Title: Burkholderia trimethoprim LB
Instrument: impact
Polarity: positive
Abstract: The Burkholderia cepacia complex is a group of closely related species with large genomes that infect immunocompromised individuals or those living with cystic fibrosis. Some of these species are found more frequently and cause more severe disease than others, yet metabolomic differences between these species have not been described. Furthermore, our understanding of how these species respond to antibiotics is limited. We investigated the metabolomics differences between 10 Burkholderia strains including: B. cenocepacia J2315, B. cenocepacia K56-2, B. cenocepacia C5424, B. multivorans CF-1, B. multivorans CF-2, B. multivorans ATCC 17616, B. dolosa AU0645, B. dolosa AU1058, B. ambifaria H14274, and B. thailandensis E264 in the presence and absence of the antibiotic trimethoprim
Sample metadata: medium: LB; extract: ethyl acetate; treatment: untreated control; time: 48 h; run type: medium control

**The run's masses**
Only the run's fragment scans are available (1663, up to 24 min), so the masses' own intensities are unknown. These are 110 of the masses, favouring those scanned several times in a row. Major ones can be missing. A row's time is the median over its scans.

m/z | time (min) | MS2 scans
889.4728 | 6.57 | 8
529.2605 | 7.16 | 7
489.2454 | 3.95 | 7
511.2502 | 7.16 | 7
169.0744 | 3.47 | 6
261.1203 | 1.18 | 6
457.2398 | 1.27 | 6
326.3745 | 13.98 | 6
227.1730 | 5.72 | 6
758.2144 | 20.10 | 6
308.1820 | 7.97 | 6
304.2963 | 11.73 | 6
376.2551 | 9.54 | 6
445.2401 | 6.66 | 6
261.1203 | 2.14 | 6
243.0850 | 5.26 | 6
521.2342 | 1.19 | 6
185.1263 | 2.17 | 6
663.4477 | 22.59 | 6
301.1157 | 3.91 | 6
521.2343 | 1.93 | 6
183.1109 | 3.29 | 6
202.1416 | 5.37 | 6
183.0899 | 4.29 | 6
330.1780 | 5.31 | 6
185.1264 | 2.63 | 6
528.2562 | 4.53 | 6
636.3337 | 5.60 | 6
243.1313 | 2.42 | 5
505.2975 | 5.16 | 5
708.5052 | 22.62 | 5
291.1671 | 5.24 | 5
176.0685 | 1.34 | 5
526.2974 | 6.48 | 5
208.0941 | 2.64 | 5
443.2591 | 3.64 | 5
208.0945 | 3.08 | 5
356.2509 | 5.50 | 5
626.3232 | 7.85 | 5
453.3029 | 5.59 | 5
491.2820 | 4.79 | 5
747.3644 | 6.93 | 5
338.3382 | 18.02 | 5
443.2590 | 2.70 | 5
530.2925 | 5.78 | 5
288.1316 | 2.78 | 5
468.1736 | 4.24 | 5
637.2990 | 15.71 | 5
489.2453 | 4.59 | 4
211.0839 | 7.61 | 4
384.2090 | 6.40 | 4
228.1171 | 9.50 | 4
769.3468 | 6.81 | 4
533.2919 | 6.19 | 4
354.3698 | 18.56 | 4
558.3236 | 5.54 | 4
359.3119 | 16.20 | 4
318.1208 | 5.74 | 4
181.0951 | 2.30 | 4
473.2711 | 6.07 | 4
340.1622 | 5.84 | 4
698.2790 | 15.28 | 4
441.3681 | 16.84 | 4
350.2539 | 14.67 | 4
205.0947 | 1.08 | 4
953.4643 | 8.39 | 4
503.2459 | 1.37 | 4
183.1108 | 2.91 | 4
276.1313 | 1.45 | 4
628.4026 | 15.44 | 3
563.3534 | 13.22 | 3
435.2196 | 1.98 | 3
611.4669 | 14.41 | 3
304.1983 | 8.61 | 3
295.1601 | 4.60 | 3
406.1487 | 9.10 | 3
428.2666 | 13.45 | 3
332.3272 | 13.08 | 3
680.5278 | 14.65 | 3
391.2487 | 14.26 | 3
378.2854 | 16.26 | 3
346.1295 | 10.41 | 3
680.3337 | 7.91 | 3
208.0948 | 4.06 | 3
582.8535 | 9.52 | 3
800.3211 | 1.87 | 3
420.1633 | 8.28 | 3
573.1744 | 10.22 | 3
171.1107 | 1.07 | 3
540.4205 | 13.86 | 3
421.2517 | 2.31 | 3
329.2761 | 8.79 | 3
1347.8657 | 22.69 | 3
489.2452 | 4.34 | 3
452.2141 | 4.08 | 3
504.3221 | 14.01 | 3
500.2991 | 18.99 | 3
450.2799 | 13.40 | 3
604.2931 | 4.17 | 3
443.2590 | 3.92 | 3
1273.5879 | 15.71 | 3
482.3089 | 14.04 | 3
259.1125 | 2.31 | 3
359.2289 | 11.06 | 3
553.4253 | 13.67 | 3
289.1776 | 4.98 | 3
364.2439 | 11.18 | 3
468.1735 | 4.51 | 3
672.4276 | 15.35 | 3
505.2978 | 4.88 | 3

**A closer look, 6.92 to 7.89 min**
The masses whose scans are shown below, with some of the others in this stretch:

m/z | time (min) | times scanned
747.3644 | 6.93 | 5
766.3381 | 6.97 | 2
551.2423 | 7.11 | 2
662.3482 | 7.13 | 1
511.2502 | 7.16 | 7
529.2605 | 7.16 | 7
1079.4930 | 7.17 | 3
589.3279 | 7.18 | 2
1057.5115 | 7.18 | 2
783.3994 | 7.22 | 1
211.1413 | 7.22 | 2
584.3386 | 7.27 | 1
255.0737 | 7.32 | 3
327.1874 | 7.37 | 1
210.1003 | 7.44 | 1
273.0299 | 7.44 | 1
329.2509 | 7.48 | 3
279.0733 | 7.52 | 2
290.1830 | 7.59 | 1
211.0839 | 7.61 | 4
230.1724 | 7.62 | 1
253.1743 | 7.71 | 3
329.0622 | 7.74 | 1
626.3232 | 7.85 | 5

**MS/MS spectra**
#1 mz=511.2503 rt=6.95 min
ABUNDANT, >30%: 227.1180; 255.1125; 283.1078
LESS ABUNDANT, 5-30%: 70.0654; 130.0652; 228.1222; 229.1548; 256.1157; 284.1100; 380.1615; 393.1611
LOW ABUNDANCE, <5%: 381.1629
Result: C27H35N4O6+; most likely C27H34N4O6 as [M+H]+. No structure assigned.
Assigned peaks:
- 70.0654: C4H8N+
- 130.0652: C9H8N+
- 227.1180: C14H15N2O+
- 229.1548: C11H21N2O3+
- 255.1125: C15H15N2O2+
- 283.1078: C16H15N2O3+

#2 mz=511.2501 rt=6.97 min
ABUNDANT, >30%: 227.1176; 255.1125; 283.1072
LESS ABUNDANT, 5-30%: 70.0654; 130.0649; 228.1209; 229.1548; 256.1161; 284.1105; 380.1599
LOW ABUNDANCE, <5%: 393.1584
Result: C27H35N4O6+; most likely C27H34N4O6 as [M+H]+. No structure assigned.
Assigned peaks:
- 70.0654: C4H8N+
- 130.0649: C9H8N+
- 227.1176: C14H15N2O+
- 229.1548: C11H21N2O3+
- 255.1125: C15H15N2O2+
- 283.1072: C16H15N2O3+
- 380.1599: C21H22N3O4+ (loss of C6H13NO2)

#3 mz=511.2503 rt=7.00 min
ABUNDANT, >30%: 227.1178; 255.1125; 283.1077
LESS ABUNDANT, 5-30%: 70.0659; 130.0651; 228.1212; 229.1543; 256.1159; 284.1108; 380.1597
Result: C27H35N4O6+; most likely C27H34N4O6 as [M+H]+. No structure assigned.
Assigned peaks:
- 70.0659: C4H8N+
- 130.0651: C9H8N+
- 227.1178: C14H15N2O+
- 229.1543: C11H21N2O3+
- 255.1125: C15H15N2O2+
- 283.1077: C16H15N2O3+
- 380.1597: C21H22N3O4+ (loss of C6H13NO2)

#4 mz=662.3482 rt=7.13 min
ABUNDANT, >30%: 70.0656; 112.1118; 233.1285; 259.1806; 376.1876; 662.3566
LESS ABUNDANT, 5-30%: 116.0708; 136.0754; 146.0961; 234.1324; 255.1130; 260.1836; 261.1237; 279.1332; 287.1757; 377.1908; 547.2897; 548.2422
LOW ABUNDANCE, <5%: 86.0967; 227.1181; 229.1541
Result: Tentative composition C36H48N5O7+.
Assigned peaks:
- 70.0656: C4H8N+
- 86.0967: C5H12N+
- 112.1118: C7H14N+
- 116.0708: C5H10NO2+
- 136.0754: C8H10NO+
- 146.0961: C10H12N+
- 227.1181: C14H15N2O+
- 229.1541: C11H21N2O3+
- 233.1285: C13H17N2O2+
- 255.1130: C15H15N2O2+
- 259.1806: C16H23N2O+
- 261.1237: C14H17N2O3+
- 279.1332: C14H19N2O4+
- 287.1757: C17H23N2O2+
- 547.2897: C31H39N4O5+ (loss of C5H9NO2)
- 662.3566: precursor

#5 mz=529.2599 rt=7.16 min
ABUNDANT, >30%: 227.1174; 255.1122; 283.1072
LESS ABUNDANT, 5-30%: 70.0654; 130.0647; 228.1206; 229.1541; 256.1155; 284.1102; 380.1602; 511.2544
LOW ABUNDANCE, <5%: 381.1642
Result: Tentative composition C27H37N4O7+. This ion alone may not settle the call.
Assigned peaks:
- 70.0654: C4H8N+
- 130.0647: C9H8N+
- 227.1174: C14H15N2O+
- 229.1541: C11H21N2O3+
- 255.1122: C15H15N2O2+
- 283.1072: C16H15N2O3+
- 380.1602: C21H22N3O4+ (loss of C6H15NO3)
- 511.2544: C27H35N4O6+ (loss of H2O)

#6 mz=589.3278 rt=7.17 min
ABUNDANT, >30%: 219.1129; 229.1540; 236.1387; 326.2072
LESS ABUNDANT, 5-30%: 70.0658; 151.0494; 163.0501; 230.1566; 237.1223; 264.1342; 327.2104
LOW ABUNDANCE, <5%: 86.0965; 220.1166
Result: C29H45N6O7+; most likely C29H44N6O7 as [M+H]+. No structure assigned.
Assigned peaks:
- 70.0658: C4H8N+
- 86.0965: C5H12N+
- 151.0494: C7H7N2O2+
- 163.0501: C8H7N2O2+
- 219.1129: C12H15N2O2+
- 229.1540: C11H21N2O3+
- 236.1387: C12H18N3O2+
- 237.1223: C12H17N2O3+
- 264.1342: C13H18N3O3+
- 326.2072: C16H28N3O4+

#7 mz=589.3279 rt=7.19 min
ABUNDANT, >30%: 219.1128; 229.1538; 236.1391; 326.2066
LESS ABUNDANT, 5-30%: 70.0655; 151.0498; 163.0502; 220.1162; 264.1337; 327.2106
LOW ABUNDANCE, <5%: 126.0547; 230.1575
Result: C29H45N6O7+; most likely C29H44N6O7 as [M+H]+. No structure assigned.
Assigned peaks:
- 70.0655: C4H8N+
- 151.0498: C7H7N2O2+
- 163.0502: C8H7N2O2+
- 219.1128: C12H15N2O2+
- 229.1538: C11H21N2O3+
- 236.1391: C12H18N3O2+
- 264.1337: C13H18N3O3+
- 326.2066: C16H28N3O4+

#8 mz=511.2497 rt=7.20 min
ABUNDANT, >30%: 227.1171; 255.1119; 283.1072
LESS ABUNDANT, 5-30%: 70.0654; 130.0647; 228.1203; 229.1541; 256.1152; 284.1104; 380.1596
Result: C27H35N4O6+; most likely C27H34N4O6 as [M+H]+. No structure assigned.
Assigned peaks:
- 70.0654: C4H8N+
- 130.0647: C9H8N+
- 227.1171: C14H15N2O+
- 229.1541: C11H21N2O3+
- 255.1119: C15H15N2O2+
- 283.1072: C16H15N2O3+
- 380.1596: C21H22N3O4+ (loss of C6H13NO2)

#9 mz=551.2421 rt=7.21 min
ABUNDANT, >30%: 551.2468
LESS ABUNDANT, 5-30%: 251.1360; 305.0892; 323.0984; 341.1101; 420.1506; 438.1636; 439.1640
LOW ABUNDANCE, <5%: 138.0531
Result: C27H36N4NaO7+; most likely C27H36N4O7 as [M+Na]+. No structure assigned. This scan alone may not settle the call.
Assigned peaks:
- 138.0531: C5H9NNaO2+
- 251.1360: C11H20N2NaO3+
- 305.0892: C16H14N2NaO3+
- 323.0984: C13H15N4O6+
- 551.2468: precursor

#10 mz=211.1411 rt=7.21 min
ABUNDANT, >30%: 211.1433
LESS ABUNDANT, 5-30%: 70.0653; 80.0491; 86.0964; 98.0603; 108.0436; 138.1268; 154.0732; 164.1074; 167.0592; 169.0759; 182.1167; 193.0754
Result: C11H19N2O2+; most likely C11H18N2O2 as [M+H]+. No structure assigned. Class: Carboxylic acids and derivatives.
Assigned peaks:
- 70.0653: C4H8N+ (loss of C7H11NO2)
- 80.0491: C5H6N+ (loss of C6H13NO2)
- 86.0964: C5H12N+ (loss of C6H7NO2)
- 98.0603: C5H8NO+ (loss of C6H11NO)
- 108.0436: C6H6NO+ (loss of C5H13NO)
- 138.1268: C9H16N+ (loss of C2H3NO2)
- 154.0732: C7H10N2O2+•
- 164.1074: C10H14NO+ (loss of CH5NO)
- 182.1167: C10H16NO2+ (loss of CH3N)
- 211.1433: precursor
Structure candidates for C11H18N2O2 [M+H]+, most likely first:
- Cyclo(proline-leucine), CC(C)CC1NC(=O)C2CCCN2C1=O, p=0.21
- CCCCC1NC(=O)C2CCCN2C1=O, p=0.05
- something else, p=0.74

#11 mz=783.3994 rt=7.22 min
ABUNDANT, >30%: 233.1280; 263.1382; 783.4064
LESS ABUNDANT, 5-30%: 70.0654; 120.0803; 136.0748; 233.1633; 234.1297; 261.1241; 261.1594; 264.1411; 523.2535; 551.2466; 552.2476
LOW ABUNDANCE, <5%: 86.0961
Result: Tentative composition C43H55N6O8+.
Assigned peaks:
- 70.0654: C4H8N+
- 86.0961: C5H12N+
- 120.0803: C8H10N+
- 136.0748: C8H10NO+
- 233.1280: C13H17N2O2+
- 233.1633: C12H19N5+•
- 261.1241: C14H17N2O3+
- 261.1594: C15H21N2O2+
- 263.1382: C14H19N2O3+
- 523.2535: C28H35N4O6+
- 552.2476: C33H34N3O5+
- 783.4064: precursor

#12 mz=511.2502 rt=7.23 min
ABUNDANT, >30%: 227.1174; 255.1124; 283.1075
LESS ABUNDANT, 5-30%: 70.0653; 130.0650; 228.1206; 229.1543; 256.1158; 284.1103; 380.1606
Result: C27H35N4O6+; most likely C27H34N4O6 as [M+H]+. No structure assigned.
Assigned peaks:
- 70.0653: C4H8N+
- 130.0650: C9H8N+
- 227.1174: C14H15N2O+
- 229.1543: C11H21N2O3+
- 255.1124: C15H15N2O2+
- 283.1075: C16H15N2O3+
- 380.1606: C21H22N3O4+ (loss of C6H13NO2)

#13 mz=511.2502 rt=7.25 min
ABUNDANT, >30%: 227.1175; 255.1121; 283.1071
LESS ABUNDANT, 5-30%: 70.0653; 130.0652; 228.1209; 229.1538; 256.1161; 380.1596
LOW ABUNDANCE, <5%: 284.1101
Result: C27H35N4O6+; most likely C27H34N4O6 as [M+H]+. No structure assigned.
Assigned peaks:
- 70.0653: C4H8N+
- 130.0652: C9H8N+
- 227.1175: C14H15N2O+
- 229.1538: C11H21N2O3+
- 255.1121: C15H15N2O2+
- 283.1071: C16H15N2O3+
- 380.1596: C21H22N3O4+ (loss of C6H13NO2)

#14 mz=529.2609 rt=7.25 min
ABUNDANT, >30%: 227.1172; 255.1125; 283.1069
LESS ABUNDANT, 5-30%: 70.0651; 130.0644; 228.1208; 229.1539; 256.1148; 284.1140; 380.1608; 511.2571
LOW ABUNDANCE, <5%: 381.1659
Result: Elutes with scan 9, and together they fit one molecule, C27H36N4O7, as [M+Na]+ there and [M+H]+ here. The ion is then C27H37N4O7+.
Assigned peaks:
- 70.0651: C4H8N+
- 130.0644: C9H8N+
- 227.1172: C14H15N2O+
- 229.1539: C11H21N2O3+
- 255.1125: C15H15N2O2+
- 283.1069: C16H15N2O3+
- 380.1608: C21H22N3O4+ (loss of C6H15NO3)

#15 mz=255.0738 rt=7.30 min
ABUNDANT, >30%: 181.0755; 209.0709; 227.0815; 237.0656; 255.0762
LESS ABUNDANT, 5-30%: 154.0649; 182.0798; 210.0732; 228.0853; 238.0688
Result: C14H11N2O3+; most likely C14H10N2O3 as [M+H]+. No structure assigned.
Assigned peaks:
- 154.0649: C11H8N+ (loss of C3H3NO3)
- 181.0755: C12H9N2+ (loss of C2H2O3)
- 209.0709: C13H9N2O+ (loss of CH2O2)
- 227.0815: C13H11N2O2+ (loss of CO)
- 237.0656: C14H9N2O2+ (loss of H2O)
- 255.0762: precursor
Structure candidates for C14H10N2O3 [M+H]+, most likely first:
- 9H-Pyrido(3,4-b)indole-3-carboxylic acid, 1-acetyl-, CC(=O)c1nc(C(=O)O)cc2c1[nH]c1ccccc12, p=0.15
- O=C(O)c1cc2c([nH]c3ccccc32)c(C=CO)n1 (in silico), p=0.10
- something else, p=0.75

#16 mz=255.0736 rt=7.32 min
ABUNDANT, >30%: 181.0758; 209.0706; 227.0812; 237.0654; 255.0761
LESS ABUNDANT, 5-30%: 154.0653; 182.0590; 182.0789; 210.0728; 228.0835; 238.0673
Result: C14H11N2O3+; most likely C14H10N2O3 as [M+H]+. No structure assigned.
Assigned peaks:
- 154.0653: C11H8N+ (loss of C3H3NO3)
- 181.0758: C12H9N2+ (loss of C2H2O3)
- 182.0590: C12H8NO+ (loss of C2H3NO2)
- 209.0706: C13H9N2O+ (loss of CH2O2)
- 227.0812: C13H11N2O2+ (loss of CO)
- 237.0654: C14H9N2O2+ (loss of H2O)
- 255.0761: precursor
Structure candidates for C14H10N2O3 [M+H]+, most likely first:
- 9H-Pyrido(3,4-b)indole-3-carboxylic acid, 1-acetyl-, CC(=O)c1nc(C(=O)O)cc2c1[nH]c1ccccc12, p=0.15
- O=C(O)c1cc2c([nH]c3ccccc32)c(C=CO)n1 (in silico), p=0.10
- something else, p=0.75

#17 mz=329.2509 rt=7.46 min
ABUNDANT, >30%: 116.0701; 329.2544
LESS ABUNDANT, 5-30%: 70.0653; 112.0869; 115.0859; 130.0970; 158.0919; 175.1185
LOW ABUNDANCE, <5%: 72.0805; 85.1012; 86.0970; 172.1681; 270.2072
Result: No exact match. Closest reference: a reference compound, CCCCCCC(=O)NC(CCCN=C(N)N)C(=O)O ([M+H]+ 287.2078), shifted by +42.0470 (+C3H6). Formula C16H32N4O3, [M+H]+. The scaffold is a hypothesis.
Assigned peaks:
- 70.0653: C4H8N+
- 72.0805: C4H10N+
- 85.1012: C6H13+
- 112.0869: C5H10N3+
- 115.0859: C5H11N2O+
- 116.0701: C5H10NO2+
- 130.0970: C5H12N3O+ (loss of C11H21NO2)
- 158.0919: C6H12N3O2+ (loss of C10H21NO)
- 175.1185: C6H15N4O2+ (loss of C10H18O)
- 329.2544: precursor

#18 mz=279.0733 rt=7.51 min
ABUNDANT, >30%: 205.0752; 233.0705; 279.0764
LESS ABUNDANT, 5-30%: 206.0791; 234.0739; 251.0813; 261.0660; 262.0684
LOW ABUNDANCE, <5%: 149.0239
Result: C16H11N2O3+; most likely C16H10N2O3 as [M+H]+. No structure assigned.
Assigned peaks:
- 205.0752: C14H9N2+ (loss of C2H2O3)
- 233.0705: C15H9N2O+ (loss of CH2O2)
- 251.0813: C15H11N2O2+ (loss of CO)
- 261.0660: C16H9N2O2+ (loss of H2O)
- 279.0764: precursor
Structure candidates for C16H10N2O3 [M+H]+, most likely first:
- 1-(furan-3-yl)-9H-pyrido[3,4-b]indole-3-carboxylic acid, O=C(O)c1cc2c([nH]c3ccccc32)c(-c2ccoc2)n1, p=0.34
- Dehydroxymethylflazine, O=C(O)c1cc2c([nH]c3ccccc32)c(-c2ccco2)n1, p=0.08
- 11-oxo-5,10-dihydroindolo[3,2-b]quinoline-9-carboxylic acid, O=C(O)c1cccc2c1[nH]c1c(=O)c3ccccc3[nH]c12, p=0.05
- O=C(O)c1ccnc2cc(-c3cc4ccccc4o3)[nH]c12, p=0.04
- something else, p=0.49

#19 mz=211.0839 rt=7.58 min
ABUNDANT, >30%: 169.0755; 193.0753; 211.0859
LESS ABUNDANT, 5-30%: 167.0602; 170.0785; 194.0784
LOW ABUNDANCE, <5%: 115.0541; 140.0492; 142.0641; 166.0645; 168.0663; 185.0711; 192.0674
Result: Best structure, with high confidence: 1-acetyl beta carboline, CC(=O)c1nccc2c1[nH]c1ccccc12 (C13H10N2O, [M+H]+). Class: Harmala alkaloids.
Assigned peaks:
- 115.0541: C9H7+ (loss of C4H4N2O)
- 166.0645: C12H8N+ (loss of CH3NO)
- 167.0602: C11H7N2+ (loss of C2H4O)
- 169.0755: C11H9N2+ (loss of C2H2O)
- 185.0711: C11H9N2O+ (loss of C2H2)
- 193.0753: C13H9N2+ (loss of H2O)
- 211.0859: precursor
Structure candidates for C13H10N2O [M+H]+, most likely first:
- 1-acetyl beta carboline, CC(=O)c1nccc2c1[nH]c1ccccc12, p=0.94
- something else, p=0.06

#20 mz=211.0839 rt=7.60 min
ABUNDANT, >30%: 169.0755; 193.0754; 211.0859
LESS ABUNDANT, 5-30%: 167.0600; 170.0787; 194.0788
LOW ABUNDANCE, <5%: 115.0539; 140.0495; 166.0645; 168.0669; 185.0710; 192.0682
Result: Best structure, with high confidence: 1-acetyl beta carboline, CC(=O)c1nccc2c1[nH]c1ccccc12 (C13H10N2O, [M+H]+). Class: Harmala alkaloids.
Assigned peaks:
- 115.0539: C9H7+ (loss of C4H4N2O)
- 166.0645: C12H8N+ (loss of CH3NO)
- 167.0600: C11H7N2+ (loss of C2H4O)
- 169.0755: C11H9N2+ (loss of C2H2O)
- 193.0754: C13H9N2+ (loss of H2O)
- 211.0859: precursor
Structure candidates for C13H10N2O [M+H]+, most likely first:
- 1-acetyl beta carboline, CC(=O)c1nccc2c1[nH]c1ccccc12, p=0.94
- something else, p=0.06

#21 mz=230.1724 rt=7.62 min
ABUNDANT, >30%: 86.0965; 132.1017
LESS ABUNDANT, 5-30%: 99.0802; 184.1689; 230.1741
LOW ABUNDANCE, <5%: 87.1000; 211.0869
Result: C12H24NO3+; most likely C12H23NO3 as [M+H]+. No structure assigned. Class: Carboxylic acids and derivatives.
Assigned peaks:
- 86.0965: C5H12N+ (loss of C7H12O3)
- 99.0802: C6H11O+ (loss of C6H13NO2)
- 132.1017: C6H14NO2+ (loss of C6H10O)
- 184.1689: C11H22NO+ (loss of CH2O2)
- 230.1741: precursor

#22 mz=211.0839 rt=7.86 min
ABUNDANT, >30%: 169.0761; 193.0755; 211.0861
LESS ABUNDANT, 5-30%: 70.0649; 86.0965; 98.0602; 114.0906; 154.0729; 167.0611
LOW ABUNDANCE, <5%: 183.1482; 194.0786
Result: Best structure, with high confidence: 1-acetyl beta carboline, CC(=O)c1nccc2c1[nH]c1ccccc12 (C13H10N2O, [M+H]+).
Assigned peaks:
- 167.0611: C11H7N2+ (loss of C2H4O)
- 169.0761: C11H9N2+ (loss of C2H2O)
- 193.0755: C13H9N2+ (loss of H2O)
- 211.0861: precursor
Structure candidates for C13H10N2O [M+H]+, most likely first:
- 1-acetyl beta carboline, CC(=O)c1nccc2c1[nH]c1ccccc12, p=0.92
- something else, p=0.08

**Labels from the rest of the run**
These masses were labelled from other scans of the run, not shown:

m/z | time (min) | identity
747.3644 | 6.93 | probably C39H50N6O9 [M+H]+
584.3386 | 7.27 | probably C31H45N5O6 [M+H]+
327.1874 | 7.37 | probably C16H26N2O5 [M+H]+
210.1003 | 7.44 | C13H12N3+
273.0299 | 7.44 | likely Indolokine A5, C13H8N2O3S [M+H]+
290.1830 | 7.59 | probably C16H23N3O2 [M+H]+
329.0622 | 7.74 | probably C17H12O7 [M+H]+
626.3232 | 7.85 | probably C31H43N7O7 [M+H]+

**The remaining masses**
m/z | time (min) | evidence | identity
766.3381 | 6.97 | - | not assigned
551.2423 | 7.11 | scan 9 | probably C27H36N4O7 [M+Na]+
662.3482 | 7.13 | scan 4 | tentatively C36H48N5O7+
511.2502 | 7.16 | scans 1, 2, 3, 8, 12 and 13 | probably C27H34N4O6 [M+H]+
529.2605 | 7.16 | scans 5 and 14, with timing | probably [M+H]+ of the molecule that gives 551.2423 (C27H36N4O7)
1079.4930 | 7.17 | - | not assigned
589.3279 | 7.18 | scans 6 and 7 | probably C29H44N6O7 [M+H]+
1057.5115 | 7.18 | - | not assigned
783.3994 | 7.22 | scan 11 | tentatively C43H55N6O8+
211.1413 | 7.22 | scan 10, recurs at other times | probably C11H18N2O2 [M+H]+ (perhaps background, or a peak's tail)
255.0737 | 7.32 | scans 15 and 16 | probably C14H10N2O3 [M+H]+
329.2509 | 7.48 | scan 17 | probably C16H32N4O3 [M+H]+
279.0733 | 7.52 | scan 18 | probably C16H10N2O3 [M+H]+
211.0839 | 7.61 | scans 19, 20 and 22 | 1-acetyl beta carboline, C13H10N2O [M+H]+
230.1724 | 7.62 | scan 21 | probably C12H23NO3 [M+H]+
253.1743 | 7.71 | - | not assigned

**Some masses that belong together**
- At 7.11 min, 2 masses probably come from one molecule, C27H36N4O7: 551.2423 [M+Na]+ and 529.2605 [M+H]+.